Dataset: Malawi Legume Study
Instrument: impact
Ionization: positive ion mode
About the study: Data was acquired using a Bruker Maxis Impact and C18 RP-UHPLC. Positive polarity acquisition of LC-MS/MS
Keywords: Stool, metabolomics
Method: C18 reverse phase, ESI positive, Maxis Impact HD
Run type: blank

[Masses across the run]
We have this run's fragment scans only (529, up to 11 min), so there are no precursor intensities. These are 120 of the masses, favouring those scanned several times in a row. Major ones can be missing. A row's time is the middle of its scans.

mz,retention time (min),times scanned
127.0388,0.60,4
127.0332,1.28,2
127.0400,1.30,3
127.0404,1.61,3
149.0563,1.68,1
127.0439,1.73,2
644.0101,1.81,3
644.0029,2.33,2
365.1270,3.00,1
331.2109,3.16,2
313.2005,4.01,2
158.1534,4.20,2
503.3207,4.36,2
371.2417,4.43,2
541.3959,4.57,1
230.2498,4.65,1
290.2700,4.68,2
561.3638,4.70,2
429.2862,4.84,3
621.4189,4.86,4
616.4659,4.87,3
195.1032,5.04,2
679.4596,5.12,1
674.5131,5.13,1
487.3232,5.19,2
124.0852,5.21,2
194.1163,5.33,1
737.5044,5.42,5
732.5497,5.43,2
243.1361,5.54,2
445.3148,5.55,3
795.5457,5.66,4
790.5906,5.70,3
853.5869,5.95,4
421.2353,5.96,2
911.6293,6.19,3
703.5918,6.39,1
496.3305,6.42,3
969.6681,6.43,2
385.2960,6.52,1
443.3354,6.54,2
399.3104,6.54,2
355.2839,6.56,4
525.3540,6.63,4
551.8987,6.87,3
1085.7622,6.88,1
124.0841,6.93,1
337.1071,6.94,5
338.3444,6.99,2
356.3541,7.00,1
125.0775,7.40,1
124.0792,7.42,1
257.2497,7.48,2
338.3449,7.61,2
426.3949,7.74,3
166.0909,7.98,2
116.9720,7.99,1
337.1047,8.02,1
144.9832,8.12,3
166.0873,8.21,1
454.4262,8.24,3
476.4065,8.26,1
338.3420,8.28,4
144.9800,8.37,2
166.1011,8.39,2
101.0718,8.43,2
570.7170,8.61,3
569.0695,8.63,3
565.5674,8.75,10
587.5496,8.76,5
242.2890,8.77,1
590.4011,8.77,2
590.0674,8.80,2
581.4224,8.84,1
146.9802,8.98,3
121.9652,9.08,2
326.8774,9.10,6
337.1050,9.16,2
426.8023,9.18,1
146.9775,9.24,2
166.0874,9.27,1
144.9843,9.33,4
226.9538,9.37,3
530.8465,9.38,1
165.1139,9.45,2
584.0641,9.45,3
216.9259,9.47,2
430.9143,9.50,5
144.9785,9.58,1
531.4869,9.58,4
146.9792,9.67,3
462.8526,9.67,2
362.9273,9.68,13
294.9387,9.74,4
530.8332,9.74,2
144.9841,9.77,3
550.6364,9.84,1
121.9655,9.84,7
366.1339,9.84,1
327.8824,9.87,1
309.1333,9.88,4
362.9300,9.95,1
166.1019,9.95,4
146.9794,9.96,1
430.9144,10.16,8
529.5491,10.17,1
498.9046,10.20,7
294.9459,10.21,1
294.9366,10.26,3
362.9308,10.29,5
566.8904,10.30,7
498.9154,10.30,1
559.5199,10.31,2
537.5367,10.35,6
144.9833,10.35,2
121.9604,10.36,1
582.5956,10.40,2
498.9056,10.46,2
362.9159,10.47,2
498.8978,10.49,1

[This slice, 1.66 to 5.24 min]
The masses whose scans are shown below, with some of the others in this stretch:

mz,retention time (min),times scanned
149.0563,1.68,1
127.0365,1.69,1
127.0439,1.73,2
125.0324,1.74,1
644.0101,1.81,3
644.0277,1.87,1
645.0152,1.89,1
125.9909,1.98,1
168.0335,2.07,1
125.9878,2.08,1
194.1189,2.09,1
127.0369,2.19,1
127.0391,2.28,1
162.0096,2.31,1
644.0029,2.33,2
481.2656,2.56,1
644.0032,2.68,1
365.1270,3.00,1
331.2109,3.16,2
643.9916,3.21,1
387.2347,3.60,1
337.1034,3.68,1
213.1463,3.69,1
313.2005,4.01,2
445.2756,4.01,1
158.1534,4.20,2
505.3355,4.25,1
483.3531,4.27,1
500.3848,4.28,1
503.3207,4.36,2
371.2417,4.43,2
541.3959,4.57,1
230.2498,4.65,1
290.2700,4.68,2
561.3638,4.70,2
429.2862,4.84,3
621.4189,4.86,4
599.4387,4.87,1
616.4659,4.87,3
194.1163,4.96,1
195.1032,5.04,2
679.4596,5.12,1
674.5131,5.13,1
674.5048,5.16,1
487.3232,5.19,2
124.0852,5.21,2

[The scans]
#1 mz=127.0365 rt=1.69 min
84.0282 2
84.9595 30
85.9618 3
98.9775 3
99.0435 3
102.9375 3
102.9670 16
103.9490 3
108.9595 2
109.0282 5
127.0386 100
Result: Reads as inorganic or metal-containing ion. A better scan would help confirm this. Confidence 0.60.

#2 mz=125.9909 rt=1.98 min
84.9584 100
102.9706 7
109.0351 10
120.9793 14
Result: Reads as inorganic or metal-containing ion. Confidence 0.80.

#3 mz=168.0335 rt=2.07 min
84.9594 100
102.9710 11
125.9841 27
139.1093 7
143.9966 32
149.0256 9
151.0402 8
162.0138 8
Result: Reads as inorganic or metal-containing ion. Confidence 0.80.

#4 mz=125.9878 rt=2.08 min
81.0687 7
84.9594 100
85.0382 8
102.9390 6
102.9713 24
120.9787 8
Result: Likely calcium adduct ion: CaC3H4NO2+. Confidence 0.65.

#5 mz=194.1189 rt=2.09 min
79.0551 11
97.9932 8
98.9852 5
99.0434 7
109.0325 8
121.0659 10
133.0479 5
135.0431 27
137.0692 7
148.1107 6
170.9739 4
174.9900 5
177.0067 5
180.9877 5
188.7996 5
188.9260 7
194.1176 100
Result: Tentative composition C11H16NO2+.

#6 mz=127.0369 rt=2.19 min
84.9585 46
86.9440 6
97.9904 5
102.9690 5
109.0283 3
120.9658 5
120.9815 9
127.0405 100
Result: Reads as inorganic or metal-containing ion. Confidence 0.80.

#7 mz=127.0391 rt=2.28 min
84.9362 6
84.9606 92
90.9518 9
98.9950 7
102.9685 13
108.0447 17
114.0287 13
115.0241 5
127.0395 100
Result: Tentative composition C6H7O3+. A better scan would help confirm this. Much of the strong signal is not assigned to this ion.

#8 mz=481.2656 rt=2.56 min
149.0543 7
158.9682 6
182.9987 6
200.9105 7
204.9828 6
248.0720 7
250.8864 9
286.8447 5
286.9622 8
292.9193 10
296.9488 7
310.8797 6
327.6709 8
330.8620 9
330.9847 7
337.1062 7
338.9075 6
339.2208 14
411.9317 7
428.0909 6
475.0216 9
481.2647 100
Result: Tentative composition C20H42NaO11+. This ion alone may not settle the call.

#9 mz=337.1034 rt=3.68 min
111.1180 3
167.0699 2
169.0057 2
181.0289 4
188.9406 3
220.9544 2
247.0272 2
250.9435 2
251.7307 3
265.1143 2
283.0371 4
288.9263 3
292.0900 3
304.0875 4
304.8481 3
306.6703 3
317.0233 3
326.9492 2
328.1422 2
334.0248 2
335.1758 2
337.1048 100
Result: Tentative composition C18H18NaO5+. This ion alone may not settle the call.

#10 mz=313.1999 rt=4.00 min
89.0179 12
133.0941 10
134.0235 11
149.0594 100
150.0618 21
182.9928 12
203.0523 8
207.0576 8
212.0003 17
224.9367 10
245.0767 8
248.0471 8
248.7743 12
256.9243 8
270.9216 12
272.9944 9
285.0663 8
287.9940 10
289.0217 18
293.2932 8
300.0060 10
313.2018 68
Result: Tentative composition C17H29O5+. A better scan would help confirm this.

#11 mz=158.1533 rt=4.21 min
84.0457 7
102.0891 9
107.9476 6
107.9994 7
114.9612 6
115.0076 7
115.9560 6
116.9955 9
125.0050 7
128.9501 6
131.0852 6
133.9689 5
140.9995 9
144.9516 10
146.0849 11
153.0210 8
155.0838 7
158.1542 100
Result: Ion formula C9H20NO+; adduct and structure open. A better scan would help confirm this.

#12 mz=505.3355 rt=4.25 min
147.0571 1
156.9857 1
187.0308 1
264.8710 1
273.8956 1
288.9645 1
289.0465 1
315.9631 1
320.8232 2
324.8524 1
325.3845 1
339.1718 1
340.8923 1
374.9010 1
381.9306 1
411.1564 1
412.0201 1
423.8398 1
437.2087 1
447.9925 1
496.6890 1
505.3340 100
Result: Ion formula C24H50NaO9+; adduct and structure open. This ion alone may not settle the call.

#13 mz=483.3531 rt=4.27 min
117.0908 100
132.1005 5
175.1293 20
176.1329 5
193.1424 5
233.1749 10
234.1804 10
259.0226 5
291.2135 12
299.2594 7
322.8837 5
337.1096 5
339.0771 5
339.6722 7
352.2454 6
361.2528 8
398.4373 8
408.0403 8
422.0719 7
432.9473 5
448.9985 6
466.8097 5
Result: [M+H]+ of C24H50O9, probably PPG (8), CC(O)COC(C)COC(C)COC(C)COC(C)COC(C)COC(C)COC(C)CO. Confidence 0.85. Likely class: Organooxygen compounds.
Peak formulas, by exact mass: 233.1749 C12H25O4+; 193.1424 C9H21O4+; 117.0908 C6H13O2+
Chance of each structure for C24H50O9 [M+H]+: 0.85 PPG (8), CC(O)COC(C)COC(C)COC(C)COC(C)COC(C)COC(C)COC(C)CO; 0.05 CC(O)COC(C)COC(C)COC(C)COCC(C)OCC(C)OCC(C)OCC(C)O; 0.10 something else

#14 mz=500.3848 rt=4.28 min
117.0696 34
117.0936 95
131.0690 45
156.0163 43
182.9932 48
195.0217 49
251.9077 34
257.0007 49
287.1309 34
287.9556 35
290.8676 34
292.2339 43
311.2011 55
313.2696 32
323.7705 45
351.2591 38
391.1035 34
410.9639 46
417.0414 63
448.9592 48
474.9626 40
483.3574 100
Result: Precursor loses NH3 to 483.3574. Low-mass fragments fit 117.0696 C9H9+. No confident formula. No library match.

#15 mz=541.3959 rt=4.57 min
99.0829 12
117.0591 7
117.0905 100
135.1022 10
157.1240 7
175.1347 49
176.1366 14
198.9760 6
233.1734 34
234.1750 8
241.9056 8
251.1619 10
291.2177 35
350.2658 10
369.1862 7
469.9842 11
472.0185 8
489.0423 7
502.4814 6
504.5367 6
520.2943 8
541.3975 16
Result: [M+H]+ of C27H56O10, probably PPG (9), CC(O)COC(C)COC(C)COC(C)COC(C)COC(C)COC(C)COC(C)COC(C)CO. Confidence 0.85. Likely class: Organooxygen compounds.
Peak formulas, by exact mass: 541.3975 C27H57O10+ (precursor); 291.2177 C15H31O5+; 233.1734 C12H25O4+; 135.1022 C6H15O3+; 117.0905 C6H13O2+
Chance of each structure for C27H56O10 [M+H]+: 0.85 PPG (9), CC(O)COC(C)COC(C)COC(C)COC(C)COC(C)COC(C)COC(C)COC(C)CO; 0.15 something else

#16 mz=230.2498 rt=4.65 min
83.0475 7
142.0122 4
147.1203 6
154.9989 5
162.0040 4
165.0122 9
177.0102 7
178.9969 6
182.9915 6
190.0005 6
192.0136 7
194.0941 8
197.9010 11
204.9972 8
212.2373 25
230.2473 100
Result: Tentative composition C14H32NO+. A better scan would help confirm this.

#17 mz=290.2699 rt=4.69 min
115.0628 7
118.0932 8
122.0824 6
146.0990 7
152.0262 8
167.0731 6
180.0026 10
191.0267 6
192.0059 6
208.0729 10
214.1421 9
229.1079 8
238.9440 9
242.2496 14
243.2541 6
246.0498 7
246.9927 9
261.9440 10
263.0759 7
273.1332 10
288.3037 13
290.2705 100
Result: Tentative composition C16H36NO3+. A better scan would help confirm this.

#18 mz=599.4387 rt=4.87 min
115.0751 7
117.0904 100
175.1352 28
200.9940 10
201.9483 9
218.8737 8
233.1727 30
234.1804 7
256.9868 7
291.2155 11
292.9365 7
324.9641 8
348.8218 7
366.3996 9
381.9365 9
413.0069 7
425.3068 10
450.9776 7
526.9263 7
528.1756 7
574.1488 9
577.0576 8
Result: Tentatively PPG (10), CC(O)COC(C)COC(C)COC(C)COC(C)COC(C)COC(C)COC(C)COC(C)COC(C)CO (C30H62O11, [M+H]+). Confidence 0.54. Likely class: Organooxygen compounds.
Peak formulas, by exact mass: 291.2155 C15H31O5+; 117.0904 C6H13O2+; 115.0751 C6H11O2+
Chance of each structure for C30H62O11 [M+H]+: 0.54 PPG (10), CC(O)COC(C)COC(C)COC(C)COC(C)COC(C)COC(C)COC(C)COC(C)COC(C)CO; 0.20 CC(O)COC(C)COC(C)COC(C)COC(C)COCC(C)OCC(C)OCC(C)OCC(C)OCC(C)O; 0.26 something else

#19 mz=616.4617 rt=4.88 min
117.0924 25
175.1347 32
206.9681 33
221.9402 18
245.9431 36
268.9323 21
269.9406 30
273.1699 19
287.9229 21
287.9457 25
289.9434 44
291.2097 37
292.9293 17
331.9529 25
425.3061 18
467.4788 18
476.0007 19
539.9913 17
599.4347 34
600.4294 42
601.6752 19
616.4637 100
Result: Appears at about the same time as scan 18, and the two masses fit one molecule, C30H62O11, as [M+H]+ there and [M+NH4]+ here. The ion is then C30H66NO11+.

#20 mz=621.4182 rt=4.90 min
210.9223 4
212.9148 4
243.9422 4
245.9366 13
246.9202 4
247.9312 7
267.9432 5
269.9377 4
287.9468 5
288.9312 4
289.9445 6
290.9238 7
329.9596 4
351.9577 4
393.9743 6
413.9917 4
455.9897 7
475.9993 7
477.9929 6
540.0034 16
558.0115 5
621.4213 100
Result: Elutes with scan 18, and the two masses fit one molecule, C30H62O11, as [M+H]+ there and [M+Na]+ here. So this ion is probably C30H62NaO11+.

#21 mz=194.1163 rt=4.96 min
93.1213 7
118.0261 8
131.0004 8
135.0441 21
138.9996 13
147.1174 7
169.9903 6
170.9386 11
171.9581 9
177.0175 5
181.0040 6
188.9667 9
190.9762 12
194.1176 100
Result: Tentative composition C11H16NO2+. A better scan would help confirm this.

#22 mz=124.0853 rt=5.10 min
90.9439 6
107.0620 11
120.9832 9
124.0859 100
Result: Tentative composition C4H11N3Na+. A better scan would help confirm this.

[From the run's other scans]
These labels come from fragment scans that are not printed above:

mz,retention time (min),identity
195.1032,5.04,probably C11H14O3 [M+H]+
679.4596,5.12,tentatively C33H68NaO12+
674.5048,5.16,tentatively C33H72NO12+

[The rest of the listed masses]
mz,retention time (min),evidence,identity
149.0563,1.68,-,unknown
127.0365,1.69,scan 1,probably an inorganic or metal-containing ion
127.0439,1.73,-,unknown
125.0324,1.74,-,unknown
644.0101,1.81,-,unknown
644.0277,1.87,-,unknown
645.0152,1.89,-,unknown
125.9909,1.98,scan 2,probably an inorganic or metal-containing ion
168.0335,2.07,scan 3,probably an inorganic or metal-containing ion
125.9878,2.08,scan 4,probably a calcium adduct ion
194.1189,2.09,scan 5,tentatively C11H16NO2+
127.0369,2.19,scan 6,probably an inorganic or metal-containing ion
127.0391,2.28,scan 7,tentatively C6H7O3+ (the spectrum may be mixed)
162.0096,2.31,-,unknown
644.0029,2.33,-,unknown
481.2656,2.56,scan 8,tentatively C20H42NaO11+
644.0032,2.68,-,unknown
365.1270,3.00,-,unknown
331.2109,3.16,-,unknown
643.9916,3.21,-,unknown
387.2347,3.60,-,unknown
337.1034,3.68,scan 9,tentatively C18H18NaO5+
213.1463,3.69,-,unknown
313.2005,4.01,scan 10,tentatively C17H29O5+
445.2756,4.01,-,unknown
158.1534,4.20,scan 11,probably C9H20NO+
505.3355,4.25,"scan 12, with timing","probably [M+Na]+ of the molecule that gives 483.3531 (likely PPG (8)), usually a lab contaminant"
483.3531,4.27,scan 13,"likely PPG (8), C24H50O9 [M+H]+, usually a lab contaminant"
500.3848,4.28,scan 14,unknown
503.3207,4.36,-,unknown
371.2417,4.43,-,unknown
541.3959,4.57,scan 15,"likely PPG (9), C27H56O10 [M+H]+, usually a lab contaminant"
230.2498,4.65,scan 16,tentatively C14H32NO+
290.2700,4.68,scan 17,tentatively C16H36NO3+
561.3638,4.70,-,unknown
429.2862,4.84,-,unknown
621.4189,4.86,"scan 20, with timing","probably [M+Na]+ of the molecule that gives 599.4387 (tentatively PPG (10)), usually a lab contaminant"
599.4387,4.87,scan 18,"tentatively PPG (10), C30H62O11 [M+H]+, usually a lab contaminant"
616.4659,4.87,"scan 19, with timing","probably [M+NH4]+ of the molecule that gives 599.4387 (tentatively PPG (10)), usually a lab contaminant"
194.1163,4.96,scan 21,tentatively C11H16NO2+
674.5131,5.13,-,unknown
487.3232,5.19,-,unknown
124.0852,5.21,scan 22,tentatively C4H11N3Na+

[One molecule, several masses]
- At 4.27 min, 2 masses probably come from one molecule, likely PPG (8) (C24H50O9), usually a lab contaminant: 483.3531 [M+H]+ and 505.3355 [M+Na]+.
- At 4.87 min, 3 masses probably come from one molecule, tentatively PPG (10) (C30H62O11), usually a lab contaminant: 599.4387 [M+H]+, 621.4189 [M+Na]+ and 616.4659 [M+NH4]+.